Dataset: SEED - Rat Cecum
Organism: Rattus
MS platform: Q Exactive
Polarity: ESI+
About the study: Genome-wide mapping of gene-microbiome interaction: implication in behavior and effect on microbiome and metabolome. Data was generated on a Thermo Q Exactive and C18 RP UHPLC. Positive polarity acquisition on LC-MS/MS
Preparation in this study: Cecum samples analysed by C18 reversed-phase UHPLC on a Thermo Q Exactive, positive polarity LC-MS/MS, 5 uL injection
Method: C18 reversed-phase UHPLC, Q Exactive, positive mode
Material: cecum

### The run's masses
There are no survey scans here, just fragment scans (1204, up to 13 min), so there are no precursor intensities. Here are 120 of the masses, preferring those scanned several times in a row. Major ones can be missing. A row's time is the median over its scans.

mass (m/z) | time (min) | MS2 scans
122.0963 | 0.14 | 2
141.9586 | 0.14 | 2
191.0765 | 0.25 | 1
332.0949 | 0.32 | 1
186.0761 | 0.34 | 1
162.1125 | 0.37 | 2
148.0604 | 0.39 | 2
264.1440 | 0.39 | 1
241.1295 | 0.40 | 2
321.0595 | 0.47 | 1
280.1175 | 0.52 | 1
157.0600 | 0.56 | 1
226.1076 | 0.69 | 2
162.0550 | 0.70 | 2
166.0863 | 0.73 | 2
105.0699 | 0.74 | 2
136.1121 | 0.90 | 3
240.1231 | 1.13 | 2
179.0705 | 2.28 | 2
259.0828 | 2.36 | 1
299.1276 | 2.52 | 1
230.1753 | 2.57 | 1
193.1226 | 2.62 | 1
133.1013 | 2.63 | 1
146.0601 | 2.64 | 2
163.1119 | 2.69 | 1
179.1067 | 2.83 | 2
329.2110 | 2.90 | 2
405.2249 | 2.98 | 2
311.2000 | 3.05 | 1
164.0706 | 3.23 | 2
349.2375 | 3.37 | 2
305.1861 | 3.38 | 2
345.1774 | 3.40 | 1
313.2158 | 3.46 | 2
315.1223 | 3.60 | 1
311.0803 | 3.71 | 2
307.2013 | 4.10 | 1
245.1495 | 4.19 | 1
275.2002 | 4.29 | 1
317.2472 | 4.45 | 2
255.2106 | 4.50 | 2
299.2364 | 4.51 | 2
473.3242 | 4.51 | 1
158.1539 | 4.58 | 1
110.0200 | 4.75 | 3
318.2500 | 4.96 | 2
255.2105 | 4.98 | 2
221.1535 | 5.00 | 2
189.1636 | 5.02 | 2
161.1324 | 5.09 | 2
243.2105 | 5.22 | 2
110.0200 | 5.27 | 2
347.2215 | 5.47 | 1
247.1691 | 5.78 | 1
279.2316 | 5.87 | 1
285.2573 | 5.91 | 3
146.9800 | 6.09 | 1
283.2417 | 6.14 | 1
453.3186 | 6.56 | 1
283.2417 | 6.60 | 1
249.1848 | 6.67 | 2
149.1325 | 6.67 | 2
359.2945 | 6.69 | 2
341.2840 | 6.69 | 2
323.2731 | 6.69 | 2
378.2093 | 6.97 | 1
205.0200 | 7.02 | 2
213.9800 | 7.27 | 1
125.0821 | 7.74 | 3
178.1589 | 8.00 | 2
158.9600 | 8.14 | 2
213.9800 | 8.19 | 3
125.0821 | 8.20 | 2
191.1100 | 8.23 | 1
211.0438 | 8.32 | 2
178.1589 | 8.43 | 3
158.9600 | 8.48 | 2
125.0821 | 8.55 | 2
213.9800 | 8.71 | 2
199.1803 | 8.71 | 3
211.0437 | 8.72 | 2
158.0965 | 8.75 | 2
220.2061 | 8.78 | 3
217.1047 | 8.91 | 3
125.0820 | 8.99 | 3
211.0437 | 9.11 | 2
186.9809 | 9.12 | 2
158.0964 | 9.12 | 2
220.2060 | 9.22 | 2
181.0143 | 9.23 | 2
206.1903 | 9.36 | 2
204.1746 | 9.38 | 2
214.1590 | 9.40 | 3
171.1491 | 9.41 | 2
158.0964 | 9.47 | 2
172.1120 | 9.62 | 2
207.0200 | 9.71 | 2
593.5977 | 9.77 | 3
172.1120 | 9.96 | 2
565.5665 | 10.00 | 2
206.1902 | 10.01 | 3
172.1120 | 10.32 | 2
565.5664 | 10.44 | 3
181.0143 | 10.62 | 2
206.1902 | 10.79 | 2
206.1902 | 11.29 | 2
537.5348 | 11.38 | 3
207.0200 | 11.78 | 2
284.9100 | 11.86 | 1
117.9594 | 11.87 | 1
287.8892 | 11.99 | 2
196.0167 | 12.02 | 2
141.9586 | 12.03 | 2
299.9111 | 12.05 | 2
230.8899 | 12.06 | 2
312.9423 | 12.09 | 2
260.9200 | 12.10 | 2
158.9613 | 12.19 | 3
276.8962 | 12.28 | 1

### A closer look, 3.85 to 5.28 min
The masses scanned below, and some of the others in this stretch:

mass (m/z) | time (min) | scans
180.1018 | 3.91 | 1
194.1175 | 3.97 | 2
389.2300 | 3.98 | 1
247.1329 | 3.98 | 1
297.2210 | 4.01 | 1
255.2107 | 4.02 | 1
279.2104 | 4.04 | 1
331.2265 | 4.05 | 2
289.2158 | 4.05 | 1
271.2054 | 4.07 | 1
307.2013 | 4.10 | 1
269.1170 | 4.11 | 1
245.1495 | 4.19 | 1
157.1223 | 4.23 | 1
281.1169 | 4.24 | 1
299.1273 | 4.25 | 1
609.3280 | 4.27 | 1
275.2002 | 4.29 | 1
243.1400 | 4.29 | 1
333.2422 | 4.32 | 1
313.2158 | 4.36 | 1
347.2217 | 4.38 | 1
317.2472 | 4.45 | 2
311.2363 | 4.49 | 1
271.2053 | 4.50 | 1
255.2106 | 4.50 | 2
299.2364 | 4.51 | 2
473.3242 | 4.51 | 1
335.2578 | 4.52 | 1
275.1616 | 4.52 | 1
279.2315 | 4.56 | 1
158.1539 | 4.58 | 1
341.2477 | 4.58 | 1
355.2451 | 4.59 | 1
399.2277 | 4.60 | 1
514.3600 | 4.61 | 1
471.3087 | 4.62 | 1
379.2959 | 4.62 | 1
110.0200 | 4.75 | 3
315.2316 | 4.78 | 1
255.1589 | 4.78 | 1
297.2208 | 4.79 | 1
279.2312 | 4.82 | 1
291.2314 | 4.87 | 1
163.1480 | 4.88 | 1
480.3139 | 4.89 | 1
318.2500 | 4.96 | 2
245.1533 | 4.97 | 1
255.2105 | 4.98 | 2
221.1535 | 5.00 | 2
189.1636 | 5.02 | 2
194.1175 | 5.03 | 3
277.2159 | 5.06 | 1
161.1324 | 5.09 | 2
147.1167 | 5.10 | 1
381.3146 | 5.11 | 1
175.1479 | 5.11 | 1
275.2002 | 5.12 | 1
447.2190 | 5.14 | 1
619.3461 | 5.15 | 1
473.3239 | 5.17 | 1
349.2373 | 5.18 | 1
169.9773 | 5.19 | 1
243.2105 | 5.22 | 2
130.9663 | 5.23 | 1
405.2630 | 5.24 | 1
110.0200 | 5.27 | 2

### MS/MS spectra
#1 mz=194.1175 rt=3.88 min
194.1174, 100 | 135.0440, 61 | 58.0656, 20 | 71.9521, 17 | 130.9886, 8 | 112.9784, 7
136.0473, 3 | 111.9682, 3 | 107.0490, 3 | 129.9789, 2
Likely formula C11H16NO2 ([M]+, ion C11H16NO2+).
Fragment ions:
  m/z 194.1174 C11H16NO2+ (precursor)
  m/z 135.0440 C8H7O2+
  m/z 107.0490 C7H7O+
  m/z 58.0656 C3H8N+
Candidates for C11H16NO2 [M]+, with the chance of each:
  (4-carboxyphenyl)methyl-trimethylazanium, C[N+](C)(C)Cc1ccc(C(=O)O)cc1: 48%
  (3-carboxyphenyl)methyl-trimethylazanium, C[N+](C)(C)Cc1cccc(C(=O)O)c1: 3%
  not listed: 49%

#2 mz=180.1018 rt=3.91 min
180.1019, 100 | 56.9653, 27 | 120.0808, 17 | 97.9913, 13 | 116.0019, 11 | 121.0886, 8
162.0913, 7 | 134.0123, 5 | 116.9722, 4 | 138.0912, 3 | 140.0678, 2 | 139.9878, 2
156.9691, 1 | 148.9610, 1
Composition C10H14NO2+; not identified further.

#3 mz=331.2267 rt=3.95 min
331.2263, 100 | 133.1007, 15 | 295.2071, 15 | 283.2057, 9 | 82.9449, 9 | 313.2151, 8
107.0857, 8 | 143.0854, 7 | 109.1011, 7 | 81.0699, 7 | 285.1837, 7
Tentatively Bezisterim, C#CC1(O)CCC2C3C(O)C=C4CC(O)CCC4(C)C3CCC21C (C21H30O3, [M+H]+).
Fragment ions:
  m/z 331.2263 C21H31O3+ (precursor)
  m/z 313.2151 C21H29O2+
  m/z 283.2057 C20H27O+
  m/z 143.0854 C11H11+
  m/z 133.1007 C10H13+
  m/z 109.1011 C8H13+
  m/z 107.0857 C8H11+
  m/z 81.0699 C6H9+
Candidates for C21H30O3 [M+H]+, with the chance of each:
  Bezisterim, C#CC1(O)CCC2C3C(O)C=C4CC(O)CCC4(C)C3CCC21C: 62%
  not listed: 38%

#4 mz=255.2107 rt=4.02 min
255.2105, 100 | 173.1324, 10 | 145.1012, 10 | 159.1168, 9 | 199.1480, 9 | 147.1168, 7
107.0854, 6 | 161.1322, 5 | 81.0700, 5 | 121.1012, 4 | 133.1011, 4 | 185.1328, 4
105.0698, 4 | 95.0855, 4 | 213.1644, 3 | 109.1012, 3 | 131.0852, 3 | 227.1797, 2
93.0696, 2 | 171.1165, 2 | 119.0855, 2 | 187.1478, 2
Composition C19H27+; not identified further.
Fragment ions:
  m/z 255.2105 C19H27+ (precursor)
  m/z 227.1797 C17H23+
  m/z 213.1644 C16H21+
  m/z 199.1480 C15H19+
  m/z 187.1478 C14H19+
  m/z 185.1328 C14H17+
  m/z 173.1324 C13H17+
  m/z 171.1165 C13H15+
  m/z 161.1322 C12H17+
  m/z 159.1168 C12H15+
  m/z 147.1168 C11H15+
  m/z 145.1012 C11H13+
  m/z 133.1011 C10H13+
  m/z 131.0852 C10H11+
  m/z 121.1012 C9H13+
  m/z 119.0855 C9H11+
  m/z 109.1012 C8H13+
  m/z 107.0854 C8H11+
  m/z 105.0698 C8H9+
  m/z 95.0855 C7H11+
  m/z 93.0696 C7H9+
  m/z 81.0700 C6H9+

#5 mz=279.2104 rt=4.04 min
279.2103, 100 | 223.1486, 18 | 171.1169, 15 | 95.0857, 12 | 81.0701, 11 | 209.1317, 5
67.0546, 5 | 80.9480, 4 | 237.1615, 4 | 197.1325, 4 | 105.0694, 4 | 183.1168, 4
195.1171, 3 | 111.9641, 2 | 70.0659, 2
Precursor ion composition C21H27+; no structure assigned.
Fragment ions:
  m/z 279.2103 C21H27+ (precursor)
  m/z 223.1486 C17H19+
  m/z 209.1317 C16H17+
  m/z 197.1325 C15H17+
  m/z 195.1171 C15H15+
  m/z 183.1168 C14H15+
  m/z 171.1169 C13H15+
  m/z 105.0694 C8H9+
  m/z 95.0857 C7H11+
  m/z 81.0701 C6H9+
  m/z 67.0546 C5H7+

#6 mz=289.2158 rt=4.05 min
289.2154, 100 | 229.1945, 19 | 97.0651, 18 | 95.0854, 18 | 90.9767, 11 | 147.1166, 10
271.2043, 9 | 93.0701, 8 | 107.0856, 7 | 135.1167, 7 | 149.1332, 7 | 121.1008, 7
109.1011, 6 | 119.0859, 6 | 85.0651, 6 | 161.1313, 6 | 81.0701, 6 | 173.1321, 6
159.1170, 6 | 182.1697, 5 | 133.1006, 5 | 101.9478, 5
Composition C19H29O2+; not identified further.
Fragment ions:
  m/z 289.2154 C19H29O2+ (precursor)
  m/z 229.1945 C17H25+
  m/z 173.1321 C13H17+
  m/z 159.1170 C12H15+
  m/z 149.1332 C11H17+
  m/z 147.1166 C11H15+
  m/z 135.1167 C10H15+
  m/z 133.1006 C10H13+
  m/z 121.1008 C9H13+
  m/z 119.0859 C9H11+
  m/z 109.1011 C8H13+
  m/z 107.0856 C8H11+
  m/z 97.0651 C6H9O+
  m/z 95.0854 C7H11+
  m/z 93.0701 C7H9+
  m/z 85.0651 C5H9O+
  m/z 81.0701 C6H9+

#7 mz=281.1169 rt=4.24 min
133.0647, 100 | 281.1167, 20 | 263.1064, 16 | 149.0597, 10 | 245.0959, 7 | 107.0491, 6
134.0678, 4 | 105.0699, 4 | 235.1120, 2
Composition C18H17O3+; not identified further. Class: Furanoid lignans.
Fragment ions:
  m/z 281.1167 C18H17O3+ (precursor)
  m/z 263.1064 C18H15O2+
  m/z 245.0959 C18H13O+
  m/z 149.0597 C9H9O2+
  m/z 133.0647 C9H9O+
  m/z 107.0491 C7H7O+

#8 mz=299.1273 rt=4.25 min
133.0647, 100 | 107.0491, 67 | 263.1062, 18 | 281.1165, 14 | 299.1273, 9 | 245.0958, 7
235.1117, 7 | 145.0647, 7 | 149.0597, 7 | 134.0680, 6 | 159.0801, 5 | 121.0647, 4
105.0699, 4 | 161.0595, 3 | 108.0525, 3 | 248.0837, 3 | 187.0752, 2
Level 2: Enterolactone | C18H18O4 | [M+H]+ | O=C1OCC(Cc2cccc(O)c2)C1Cc1cccc(O)c1. Belongs to Lignans, neolignans and related compounds > Furanoid lignans.
Fragment ions:
  m/z 299.1273 C18H19O4+ (precursor)
  m/z 281.1165 C18H17O3+
  m/z 263.1062 C18H15O2+
  m/z 245.0958 C18H13O+
  m/z 235.1117 C17H15O+
  m/z 187.0752 C12H11O2+
  m/z 161.0595 C10H9O2+
  m/z 159.0801 C11H11O+
  m/z 149.0597 C9H9O2+
  m/z 145.0647 C10H9O+
  m/z 133.0647 C9H9O+
  m/z 121.0647 C8H9O+
  m/z 107.0491 C7H7O+
  m/z 105.0699 C8H9+

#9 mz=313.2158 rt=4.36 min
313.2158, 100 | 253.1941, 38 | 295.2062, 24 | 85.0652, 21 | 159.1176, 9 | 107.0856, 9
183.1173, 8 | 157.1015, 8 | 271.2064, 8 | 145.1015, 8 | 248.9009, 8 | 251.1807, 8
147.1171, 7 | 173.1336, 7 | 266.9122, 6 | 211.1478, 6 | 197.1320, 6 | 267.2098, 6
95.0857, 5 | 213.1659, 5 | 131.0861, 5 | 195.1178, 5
Composition C21H29O2+; not identified further.
Fragment ions:
  m/z 313.2158 C21H29O2+ (precursor)
  m/z 295.2062 C21H27O+
  m/z 271.2064 C19H27O+
  m/z 267.2098 C20H27+
  m/z 253.1941 C19H25+
  m/z 211.1478 C16H19+
  m/z 197.1320 C15H17+
  m/z 183.1173 C14H15+
  m/z 159.1176 C12H15+
  m/z 157.1015 C12H13+
  m/z 147.1171 C11H15+
  m/z 145.1015 C11H13+
  m/z 131.0861 C10H11+
  m/z 107.0856 C8H11+
  m/z 95.0857 C7H11+
  m/z 85.0652 C5H9O+
Candidates, with the chance of each:
  dydrogesterone, CC(=O)C1CCC2C3C=CC4=CC(=O)CCC4(C)C3CCC12C as [M+H]+: 10%
  11alpha,12alpha-Epoxy-5beta-pregnane-3,20-dione, CC(=O)C1CCC2C3CCC4CC(=O)CCC4(C)C3C3OC3C12C as [M+H-H2O]+: 7%
  CC(=O)C1CCC2C3=CCC4CC(=O)CCC4(C)C3CC(O)C12C as [M+H-H2O]+ (in silico): 3%
  not listed: 80%

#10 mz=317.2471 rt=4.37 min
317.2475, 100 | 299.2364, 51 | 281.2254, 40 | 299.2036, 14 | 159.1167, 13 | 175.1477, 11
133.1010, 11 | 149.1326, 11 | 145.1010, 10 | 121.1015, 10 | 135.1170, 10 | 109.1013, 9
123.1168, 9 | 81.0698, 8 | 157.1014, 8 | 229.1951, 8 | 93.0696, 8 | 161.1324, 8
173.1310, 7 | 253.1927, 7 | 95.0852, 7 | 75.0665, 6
Composition C21H33O2+; not identified further. Class: Steroids and steroid derivatives.
Fragment ions:
  m/z 317.2475 C21H33O2+ (precursor)
  m/z 299.2364 C21H31O+
  m/z 281.2254 C21H29+
  m/z 229.1951 C17H25+
  m/z 175.1477 C13H19+
  m/z 161.1324 C12H17+
  m/z 159.1167 C12H15+
  m/z 157.1014 C12H13+
  m/z 149.1326 C11H17+
  m/z 145.1010 C11H13+
  m/z 135.1170 C10H15+
  m/z 133.1010 C10H13+
  m/z 123.1168 C9H15+
  m/z 121.1015 C9H13+
  m/z 109.1013 C8H13+
  m/z 95.0852 C7H11+
  m/z 93.0696 C7H9+
  m/z 81.0698 C6H9+
Candidates for C21H32O2 [M+H]+, with the chance of each:
  CC(=O)C1=CCC2C3CCC4CC(O)CCC4(C)C3CCC12C: 23%
  CC(=O)C1CC(=O)C2C3CCC4CCCCC4(C)C3CCC12C: 3%
  not listed: 74%

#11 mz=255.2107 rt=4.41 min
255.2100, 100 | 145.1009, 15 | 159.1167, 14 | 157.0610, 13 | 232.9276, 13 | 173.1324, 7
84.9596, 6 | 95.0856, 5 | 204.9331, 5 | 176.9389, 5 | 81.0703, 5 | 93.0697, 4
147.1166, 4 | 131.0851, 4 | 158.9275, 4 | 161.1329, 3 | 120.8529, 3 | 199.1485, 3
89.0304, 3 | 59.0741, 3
Composition C19H27+; not identified further.
Fragment ions:
  m/z 255.2100 C19H27+ (precursor)
  m/z 199.1485 C15H19+
  m/z 173.1324 C13H17+
  m/z 161.1329 C12H17+
  m/z 159.1167 C12H15+
  m/z 147.1166 C11H15+
  m/z 145.1009 C11H13+
  m/z 131.0851 C10H11+
  m/z 95.0856 C7H11+
  m/z 93.0697 C7H9+
  m/z 81.0703 C6H9+
Candidates for C19H30O2 [M+H-2H2O]+, with the chance of each:
  androst-5-en-3beta,17beta-diol, CC12CCC(O)CC1=CCC1C2CCC2(C)C(O)CCC12: 28%
  CC12C=CCC1C1C(O)CC3CC(O)CCC3(C)C1CC2: 14%
  Cetadiol, CC12CCC3C(CC=C4CC(O)CCC43C)C1CC(O)C2: 5%
  not listed: 53%

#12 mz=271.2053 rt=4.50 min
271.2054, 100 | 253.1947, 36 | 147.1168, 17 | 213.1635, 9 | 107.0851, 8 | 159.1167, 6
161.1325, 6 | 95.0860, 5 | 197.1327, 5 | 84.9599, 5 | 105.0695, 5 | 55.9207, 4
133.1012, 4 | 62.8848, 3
Composition C19H27O+; not identified further. Class: Steroids and steroid derivatives.
Fragment ions:
  m/z 271.2054 C19H27O+ (precursor)
  m/z 253.1947 C19H25+
  m/z 213.1635 C16H21+
  m/z 197.1327 C15H17+
  m/z 161.1325 C12H17+
  m/z 159.1167 C12H15+
  m/z 147.1168 C11H15+
  m/z 133.1012 C10H13+
  m/z 107.0851 C8H11+
  m/z 105.0695 C8H9+
  m/z 95.0860 C7H11+
Candidates, with the chance of each:
  CC12CCC(O)CC1=CC=C1C2CCC2(C)C(O)CCC12 as [M+H-H2O]+: 18%
  CC12CCC3C(=CC=C4CCCCC43C)C1CCC2=O as [M+H]+: 7%
  beta-AET, CC12CCC(O)CC1=CC(O)C1C2CCC2(C)C(O)CCC12 as [M+H-2H2O]+: 6%
  not listed: 69%

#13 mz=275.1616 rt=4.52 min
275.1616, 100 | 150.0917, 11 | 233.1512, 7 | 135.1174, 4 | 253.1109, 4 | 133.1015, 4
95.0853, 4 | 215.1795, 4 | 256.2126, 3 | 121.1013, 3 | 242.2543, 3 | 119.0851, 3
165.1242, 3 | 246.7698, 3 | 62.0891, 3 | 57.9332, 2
Neutral losses: C2H2O to 233.1512. By mass alone: 135.1174 C10H15+, 133.1015 C10H13+, 121.1013 C9H13+, 119.0851 C9H11+, 95.0853 C7H11+.

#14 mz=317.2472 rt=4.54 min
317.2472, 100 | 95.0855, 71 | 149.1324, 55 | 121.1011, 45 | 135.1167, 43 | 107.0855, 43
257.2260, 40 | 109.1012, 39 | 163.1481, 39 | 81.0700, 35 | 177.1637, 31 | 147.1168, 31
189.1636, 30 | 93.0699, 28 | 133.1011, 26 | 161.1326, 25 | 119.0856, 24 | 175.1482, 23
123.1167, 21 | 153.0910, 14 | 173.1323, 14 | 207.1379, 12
Composition C21H33O2+; not identified further.
Fragment ions:
  m/z 317.2472 C21H33O2+ (precursor)
  m/z 257.2260 C19H29+
  m/z 207.1379 C13H19O2+
  m/z 189.1636 C14H21+
  m/z 177.1637 C13H21+
  m/z 175.1482 C13H19+
  m/z 173.1323 C13H17+
  m/z 163.1481 C12H19+
  m/z 161.1326 C12H17+
  m/z 153.0910 C9H13O2+
  m/z 149.1324 C11H17+
  m/z 147.1168 C11H15+
  m/z 135.1167 C10H15+
  m/z 133.1011 C10H13+
  m/z 123.1167 C9H15+
  m/z 121.1011 C9H13+
  m/z 119.0856 C9H11+
  m/z 109.1012 C8H13+
  m/z 107.0855 C8H11+
  m/z 95.0855 C7H11+
  m/z 93.0699 C7H9+
  m/z 81.0700 C6H9+

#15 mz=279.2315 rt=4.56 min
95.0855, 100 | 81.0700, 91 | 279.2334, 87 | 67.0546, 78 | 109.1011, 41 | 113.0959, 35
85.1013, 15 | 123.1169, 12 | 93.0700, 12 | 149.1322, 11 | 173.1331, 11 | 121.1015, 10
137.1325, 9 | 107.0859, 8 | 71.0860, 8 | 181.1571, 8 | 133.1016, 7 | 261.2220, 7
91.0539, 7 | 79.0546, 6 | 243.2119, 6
Composition C18H31O2+; not identified further. Class: Fatty Acyls.
Fragment ions:
  m/z 279.2334 C18H31O2+ (precursor)
  m/z 261.2220 C18H29O+
  m/z 149.1322 C11H17+
  m/z 137.1325 C10H17+
  m/z 133.1016 C10H13+
  m/z 123.1169 C9H15+
  m/z 121.1015 C9H13+
  m/z 113.0959 C7H13O+
  m/z 109.1011 C8H13+
  m/z 107.0859 C8H11+
  m/z 95.0855 C7H11+
  m/z 93.0700 C7H9+
  m/z 91.0539 C7H7+
  m/z 85.1013 C6H13+
  m/z 81.0700 C6H9+
  m/z 79.0546 C6H7+
  m/z 71.0860 C5H11+
  m/z 67.0546 C5H7+

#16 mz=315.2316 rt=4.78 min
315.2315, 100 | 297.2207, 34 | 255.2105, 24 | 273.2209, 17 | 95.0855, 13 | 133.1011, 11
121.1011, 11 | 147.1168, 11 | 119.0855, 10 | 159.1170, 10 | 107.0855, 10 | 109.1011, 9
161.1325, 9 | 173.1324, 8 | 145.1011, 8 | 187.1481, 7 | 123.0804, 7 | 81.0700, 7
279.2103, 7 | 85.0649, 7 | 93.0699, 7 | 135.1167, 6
Composition C21H31O2+; not identified further. Class: Steroids and steroid derivatives.
Fragment ions:
  m/z 315.2315 C21H31O2+ (precursor)
  m/z 297.2207 C21H29O+
  m/z 279.2103 C21H27+
  m/z 273.2209 C19H29O+
  m/z 255.2105 C19H27+
  m/z 187.1481 C14H19+
  m/z 173.1324 C13H17+
  m/z 161.1325 C12H17+
  m/z 159.1170 C12H15+
  m/z 147.1168 C11H15+
  m/z 145.1011 C11H13+
  m/z 135.1167 C10H15+
  m/z 133.1011 C10H13+
  m/z 123.0804 C8H11O+
  m/z 121.1011 C9H13+
  m/z 119.0855 C9H11+
  m/z 109.1011 C8H13+
  m/z 107.0855 C8H11+
  m/z 95.0855 C7H11+
  m/z 93.0699 C7H9+
  m/z 85.0649 C5H9O+
  m/z 81.0700 C6H9+

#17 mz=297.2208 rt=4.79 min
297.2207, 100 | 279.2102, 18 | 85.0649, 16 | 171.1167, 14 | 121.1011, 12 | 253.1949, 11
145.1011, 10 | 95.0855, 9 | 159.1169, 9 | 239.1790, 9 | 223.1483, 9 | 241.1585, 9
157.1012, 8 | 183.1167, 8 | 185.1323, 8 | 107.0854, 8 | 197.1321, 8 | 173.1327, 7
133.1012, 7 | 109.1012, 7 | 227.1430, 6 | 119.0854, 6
Composition C21H29O+; not identified further. Class: Steroids and steroid derivatives.
Fragment ions:
  m/z 297.2207 C21H29O+ (precursor)
  m/z 279.2102 C21H27+
  m/z 253.1949 C19H25+
  m/z 241.1585 C17H21O+
  m/z 239.1790 C18H23+
  m/z 227.1430 C16H19O+
  m/z 223.1483 C17H19+
  m/z 197.1321 C15H17+
  m/z 185.1323 C14H17+
  m/z 183.1167 C14H15+
  m/z 173.1327 C13H17+
  m/z 171.1167 C13H15+
  m/z 159.1169 C12H15+
  m/z 157.1012 C12H13+
  m/z 145.1011 C11H13+
  m/z 133.1012 C10H13+
  m/z 121.1011 C9H13+
  m/z 119.0854 C9H11+
  m/z 109.1012 C8H13+
  m/z 107.0854 C8H11+
  m/z 95.0855 C7H11+
  m/z 85.0649 C5H9O+

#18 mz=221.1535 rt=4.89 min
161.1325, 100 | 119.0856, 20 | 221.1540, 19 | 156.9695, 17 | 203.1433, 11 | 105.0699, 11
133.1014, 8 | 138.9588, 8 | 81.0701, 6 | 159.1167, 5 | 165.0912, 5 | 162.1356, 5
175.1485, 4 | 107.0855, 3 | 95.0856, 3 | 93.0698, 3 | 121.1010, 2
Composition C14H21O2+; not identified further.
Fragment ions:
  m/z 221.1540 C14H21O2+ (precursor)
  m/z 203.1433 C14H19O+
  m/z 175.1485 C13H19+
  m/z 165.0912 C10H13O2+
  m/z 161.1325 C12H17+
  m/z 159.1167 C12H15+
  m/z 133.1014 C10H13+
  m/z 119.0856 C9H11+
  m/z 105.0699 C8H9+
  m/z 81.0701 C6H9+

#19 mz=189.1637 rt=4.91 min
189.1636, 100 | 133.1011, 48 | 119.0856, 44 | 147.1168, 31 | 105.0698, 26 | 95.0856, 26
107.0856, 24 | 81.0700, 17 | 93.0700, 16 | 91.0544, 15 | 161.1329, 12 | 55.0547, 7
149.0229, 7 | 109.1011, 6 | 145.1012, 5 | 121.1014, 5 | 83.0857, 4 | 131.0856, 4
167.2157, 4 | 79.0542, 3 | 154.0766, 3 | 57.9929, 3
Composition C14H21+; not identified further.
Fragment ions:
  m/z 189.1636 C14H21+ (precursor)
  m/z 161.1329 C12H17+
  m/z 147.1168 C11H15+
  m/z 145.1012 C11H13+
  m/z 133.1011 C10H13+
  m/z 131.0856 C10H11+
  m/z 121.1014 C9H13+
  m/z 119.0856 C9H11+
  m/z 109.1011 C8H13+
  m/z 107.0856 C8H11+
  m/z 105.0698 C8H9+
  m/z 95.0856 C7H11+
  m/z 93.0700 C7H9+
  m/z 91.0544 C7H7+
  m/z 83.0857 C6H11+
  m/z 81.0700 C6H9+
  m/z 79.0542 C6H7+
  m/z 55.0547 C4H7+

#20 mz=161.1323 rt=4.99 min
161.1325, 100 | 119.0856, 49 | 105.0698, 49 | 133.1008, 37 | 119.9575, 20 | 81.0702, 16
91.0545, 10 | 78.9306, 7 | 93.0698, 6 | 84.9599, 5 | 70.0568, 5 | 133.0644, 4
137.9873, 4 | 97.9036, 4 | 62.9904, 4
Composition C12H17+; not identified further.
Fragment ions:
  m/z 161.1325 C12H17+ (precursor)
  m/z 133.1008 C10H13+
  m/z 119.0856 C9H11+
  m/z 105.0698 C8H9+
  m/z 93.0698 C7H9+
  m/z 91.0545 C7H7+
  m/z 81.0702 C6H9+

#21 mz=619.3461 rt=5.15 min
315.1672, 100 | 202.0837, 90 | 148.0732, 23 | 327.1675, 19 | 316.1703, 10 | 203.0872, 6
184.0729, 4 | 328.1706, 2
[M+Na]+ of C33H48N4O6, probably Stercobilinogen, CCC1C(=O)NC(Cc2[nH]c(Cc3[nH]c(CC4NC(=O)C(C)C4CC)c(C)c3CCC(=O)O)c(CCC(=O)O)c2C)C1C.
Fragment ions:
  m/z 327.1675 C17H24N2NaO3+
  m/z 202.0837 C10H13NNaO2+
  m/z 148.0732 C7H11NNaO+
Candidates for C33H48N4O6 [M+Na]+, with the chance of each:
  Stercobilinogen, CCC1C(=O)NC(Cc2[nH]c(Cc3[nH]c(CC4NC(=O)C(C)C4CC)c(C)c3CCC(=O)O)c(CCC(=O)O)c2C)C1C: 77%
  not listed: 23%

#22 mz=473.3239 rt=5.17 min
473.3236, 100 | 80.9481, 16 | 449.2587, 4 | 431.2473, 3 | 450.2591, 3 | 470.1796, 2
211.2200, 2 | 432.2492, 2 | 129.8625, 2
Tentative composition C29H45O5+. This scan alone may not settle the call.

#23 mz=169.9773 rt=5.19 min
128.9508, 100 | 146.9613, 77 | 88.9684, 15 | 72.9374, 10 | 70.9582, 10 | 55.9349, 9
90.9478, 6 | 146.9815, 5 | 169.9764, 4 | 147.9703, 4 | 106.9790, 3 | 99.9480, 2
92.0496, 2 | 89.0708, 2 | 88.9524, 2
Likely inorganic or metal-containing ion.

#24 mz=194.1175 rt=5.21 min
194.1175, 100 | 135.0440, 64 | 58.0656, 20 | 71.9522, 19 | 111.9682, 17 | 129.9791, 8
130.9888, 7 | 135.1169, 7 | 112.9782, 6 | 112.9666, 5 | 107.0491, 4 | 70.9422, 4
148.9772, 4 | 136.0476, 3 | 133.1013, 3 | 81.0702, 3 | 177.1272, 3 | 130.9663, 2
Likely formula C11H16NO2 ([M]+, ion C11H16NO2+).
Fragment ions:
  m/z 194.1175 C11H16NO2+ (precursor)
  m/z 135.1169 C10H15+
  m/z 135.0440 C8H7O2+
  m/z 133.1013 C10H13+
  m/z 107.0491 C7H7O+
  m/z 81.0702 C6H9+
  m/z 58.0656 C3H8N+
Candidates for C11H16NO2 [M]+, with the chance of each:
  (4-carboxyphenyl)methyl-trimethylazanium, C[N+](C)(C)Cc1ccc(C(=O)O)cc1: 48%
  (3-carboxyphenyl)methyl-trimethylazanium, C[N+](C)(C)Cc1cccc(C(=O)O)c1: 3%
  not listed: 49%

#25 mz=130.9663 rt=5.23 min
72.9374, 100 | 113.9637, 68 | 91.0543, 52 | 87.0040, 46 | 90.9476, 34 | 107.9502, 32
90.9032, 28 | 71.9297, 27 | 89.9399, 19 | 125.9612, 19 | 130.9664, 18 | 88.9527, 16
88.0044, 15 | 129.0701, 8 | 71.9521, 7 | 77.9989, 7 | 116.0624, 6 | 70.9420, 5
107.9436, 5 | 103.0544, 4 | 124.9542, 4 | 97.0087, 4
Likely inorganic or metal-containing ion.

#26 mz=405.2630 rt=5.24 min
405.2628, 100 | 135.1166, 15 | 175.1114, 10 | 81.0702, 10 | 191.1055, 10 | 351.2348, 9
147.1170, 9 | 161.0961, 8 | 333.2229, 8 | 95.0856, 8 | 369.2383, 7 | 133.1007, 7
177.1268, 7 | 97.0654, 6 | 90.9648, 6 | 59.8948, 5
Tentative composition C24H37O5+.
Fragment ions:
  m/z 405.2628 C24H37O5+ (precursor)
  m/z 177.1268 C12H17O+
  m/z 175.1114 C12H15O+
  m/z 161.0961 C11H13O+
  m/z 147.1170 C11H15+
  m/z 135.1166 C10H15+
  m/z 133.1007 C10H13+
  m/z 97.0654 C6H9O+
  m/z 95.0856 C7H11+
  m/z 81.0702 C6H9+
Candidates for C24H36O5 [M+H]+, with the chance of each:
  2beta,3beta-Dihydroxy-6-oxo-5alpha-chol-7-en-24-oic acid, CC(CCC(=O)O)C1CCC2C3=CC(=O)C4CC(O)C(O)CC4(C)C3CCC21C: 10%
  7alpha,12alpha-dihydroxy-3-oxochol-4-en-24-oate, CC(CCC(=O)O)C1CCC2C3C(O)CC4=CC(=O)CCC4(C)C3CC(O)C12C: 7%
  CC(CCC(=O)O)C1CCC2C3CCC4CC(=O)C(O)=CC4(C)C3CC(O)C12C: 5%
  6beta,12alpha-Dihydroxy-3-oxochol-4-en-24-oic Acid, CC(CCC(=O)O)C1CCC2C3CC(O)C4=CC(=O)CCC4(C)C3CC(O)C12C: 5%
  6,7-diketolithocholic acid, CC(CCC(=O)O)C1CCC2C3C(=O)C(=O)C4CC(O)CCC4(C)C3CCC12C: 4%
  not listed: 69%

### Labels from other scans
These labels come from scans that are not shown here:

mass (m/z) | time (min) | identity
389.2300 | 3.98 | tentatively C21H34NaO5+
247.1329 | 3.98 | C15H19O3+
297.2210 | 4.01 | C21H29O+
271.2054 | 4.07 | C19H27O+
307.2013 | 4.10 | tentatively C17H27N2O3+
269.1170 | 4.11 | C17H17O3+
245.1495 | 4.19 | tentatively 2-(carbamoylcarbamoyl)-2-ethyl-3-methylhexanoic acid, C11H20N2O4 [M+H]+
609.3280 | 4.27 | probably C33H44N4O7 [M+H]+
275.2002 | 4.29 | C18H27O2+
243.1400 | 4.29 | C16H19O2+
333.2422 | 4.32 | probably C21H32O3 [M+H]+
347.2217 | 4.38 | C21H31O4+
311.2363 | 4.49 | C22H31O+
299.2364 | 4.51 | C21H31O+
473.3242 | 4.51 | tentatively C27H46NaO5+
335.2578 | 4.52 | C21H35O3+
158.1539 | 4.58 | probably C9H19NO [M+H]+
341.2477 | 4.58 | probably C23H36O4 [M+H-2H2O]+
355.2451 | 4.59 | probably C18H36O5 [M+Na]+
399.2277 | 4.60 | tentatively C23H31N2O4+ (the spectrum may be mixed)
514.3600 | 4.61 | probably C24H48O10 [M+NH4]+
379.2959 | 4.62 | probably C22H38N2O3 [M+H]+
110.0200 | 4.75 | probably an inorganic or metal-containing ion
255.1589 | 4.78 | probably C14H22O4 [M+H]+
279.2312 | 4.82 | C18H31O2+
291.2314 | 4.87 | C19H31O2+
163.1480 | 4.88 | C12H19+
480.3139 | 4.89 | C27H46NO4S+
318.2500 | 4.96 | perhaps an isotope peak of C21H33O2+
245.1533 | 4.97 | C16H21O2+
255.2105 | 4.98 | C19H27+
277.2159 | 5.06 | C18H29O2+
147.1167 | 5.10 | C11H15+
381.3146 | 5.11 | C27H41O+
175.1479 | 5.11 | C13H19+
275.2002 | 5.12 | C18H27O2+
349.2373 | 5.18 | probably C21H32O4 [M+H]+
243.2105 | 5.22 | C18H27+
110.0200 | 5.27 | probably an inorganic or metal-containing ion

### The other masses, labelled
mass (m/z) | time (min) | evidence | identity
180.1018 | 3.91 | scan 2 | probably C10H14NO2+
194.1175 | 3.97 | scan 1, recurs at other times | probably C11H16NO2 [M]+ (perhaps background, or a peak's tail)
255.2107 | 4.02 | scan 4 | C19H27+
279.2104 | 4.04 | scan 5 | C21H27+
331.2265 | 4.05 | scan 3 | tentatively Bezisterim, C21H30O3 [M+H]+
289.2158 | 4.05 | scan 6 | C19H29O2+
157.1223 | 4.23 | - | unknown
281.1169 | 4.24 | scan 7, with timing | probably [M+H-H2O]+ of the molecule that gives 299.1273 (putatively Enterolactone)
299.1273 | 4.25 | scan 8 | putatively Enterolactone, C18H18O4 [M+H]+
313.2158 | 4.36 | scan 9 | C21H29O2+
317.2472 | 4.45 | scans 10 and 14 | C21H33O2+
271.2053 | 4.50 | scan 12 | C19H27O+
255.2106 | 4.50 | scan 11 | C19H27+
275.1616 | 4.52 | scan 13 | unknown
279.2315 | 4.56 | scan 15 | C18H31O2+
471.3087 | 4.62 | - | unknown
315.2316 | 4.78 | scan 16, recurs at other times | C21H31O2+ (perhaps background, or a peak's tail)
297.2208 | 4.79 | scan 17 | C21H29O+
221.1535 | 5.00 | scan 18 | C14H21O2+
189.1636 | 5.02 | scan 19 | C14H21+
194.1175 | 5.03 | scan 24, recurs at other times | probably C11H16NO2 [M]+ (perhaps background, or a peak's tail)
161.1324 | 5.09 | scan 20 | C12H17+
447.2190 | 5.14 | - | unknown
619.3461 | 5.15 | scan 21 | likely Stercobilinogen, C33H48N4O6 [M+Na]+
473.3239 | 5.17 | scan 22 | tentatively C29H45O5+
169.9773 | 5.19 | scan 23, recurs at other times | probably an inorganic or metal-containing ion (perhaps background, or a peak's tail)
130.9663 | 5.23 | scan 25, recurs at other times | probably an inorganic or metal-containing ion (perhaps background, or a peak's tail)
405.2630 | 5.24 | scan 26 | tentatively C24H37O5+

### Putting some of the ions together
- At 4.25 min, 2 masses probably come from one molecule, putatively Enterolactone (C18H18O4): 299.1273 [M+H]+ and 281.1169 [M+H-H2O]+.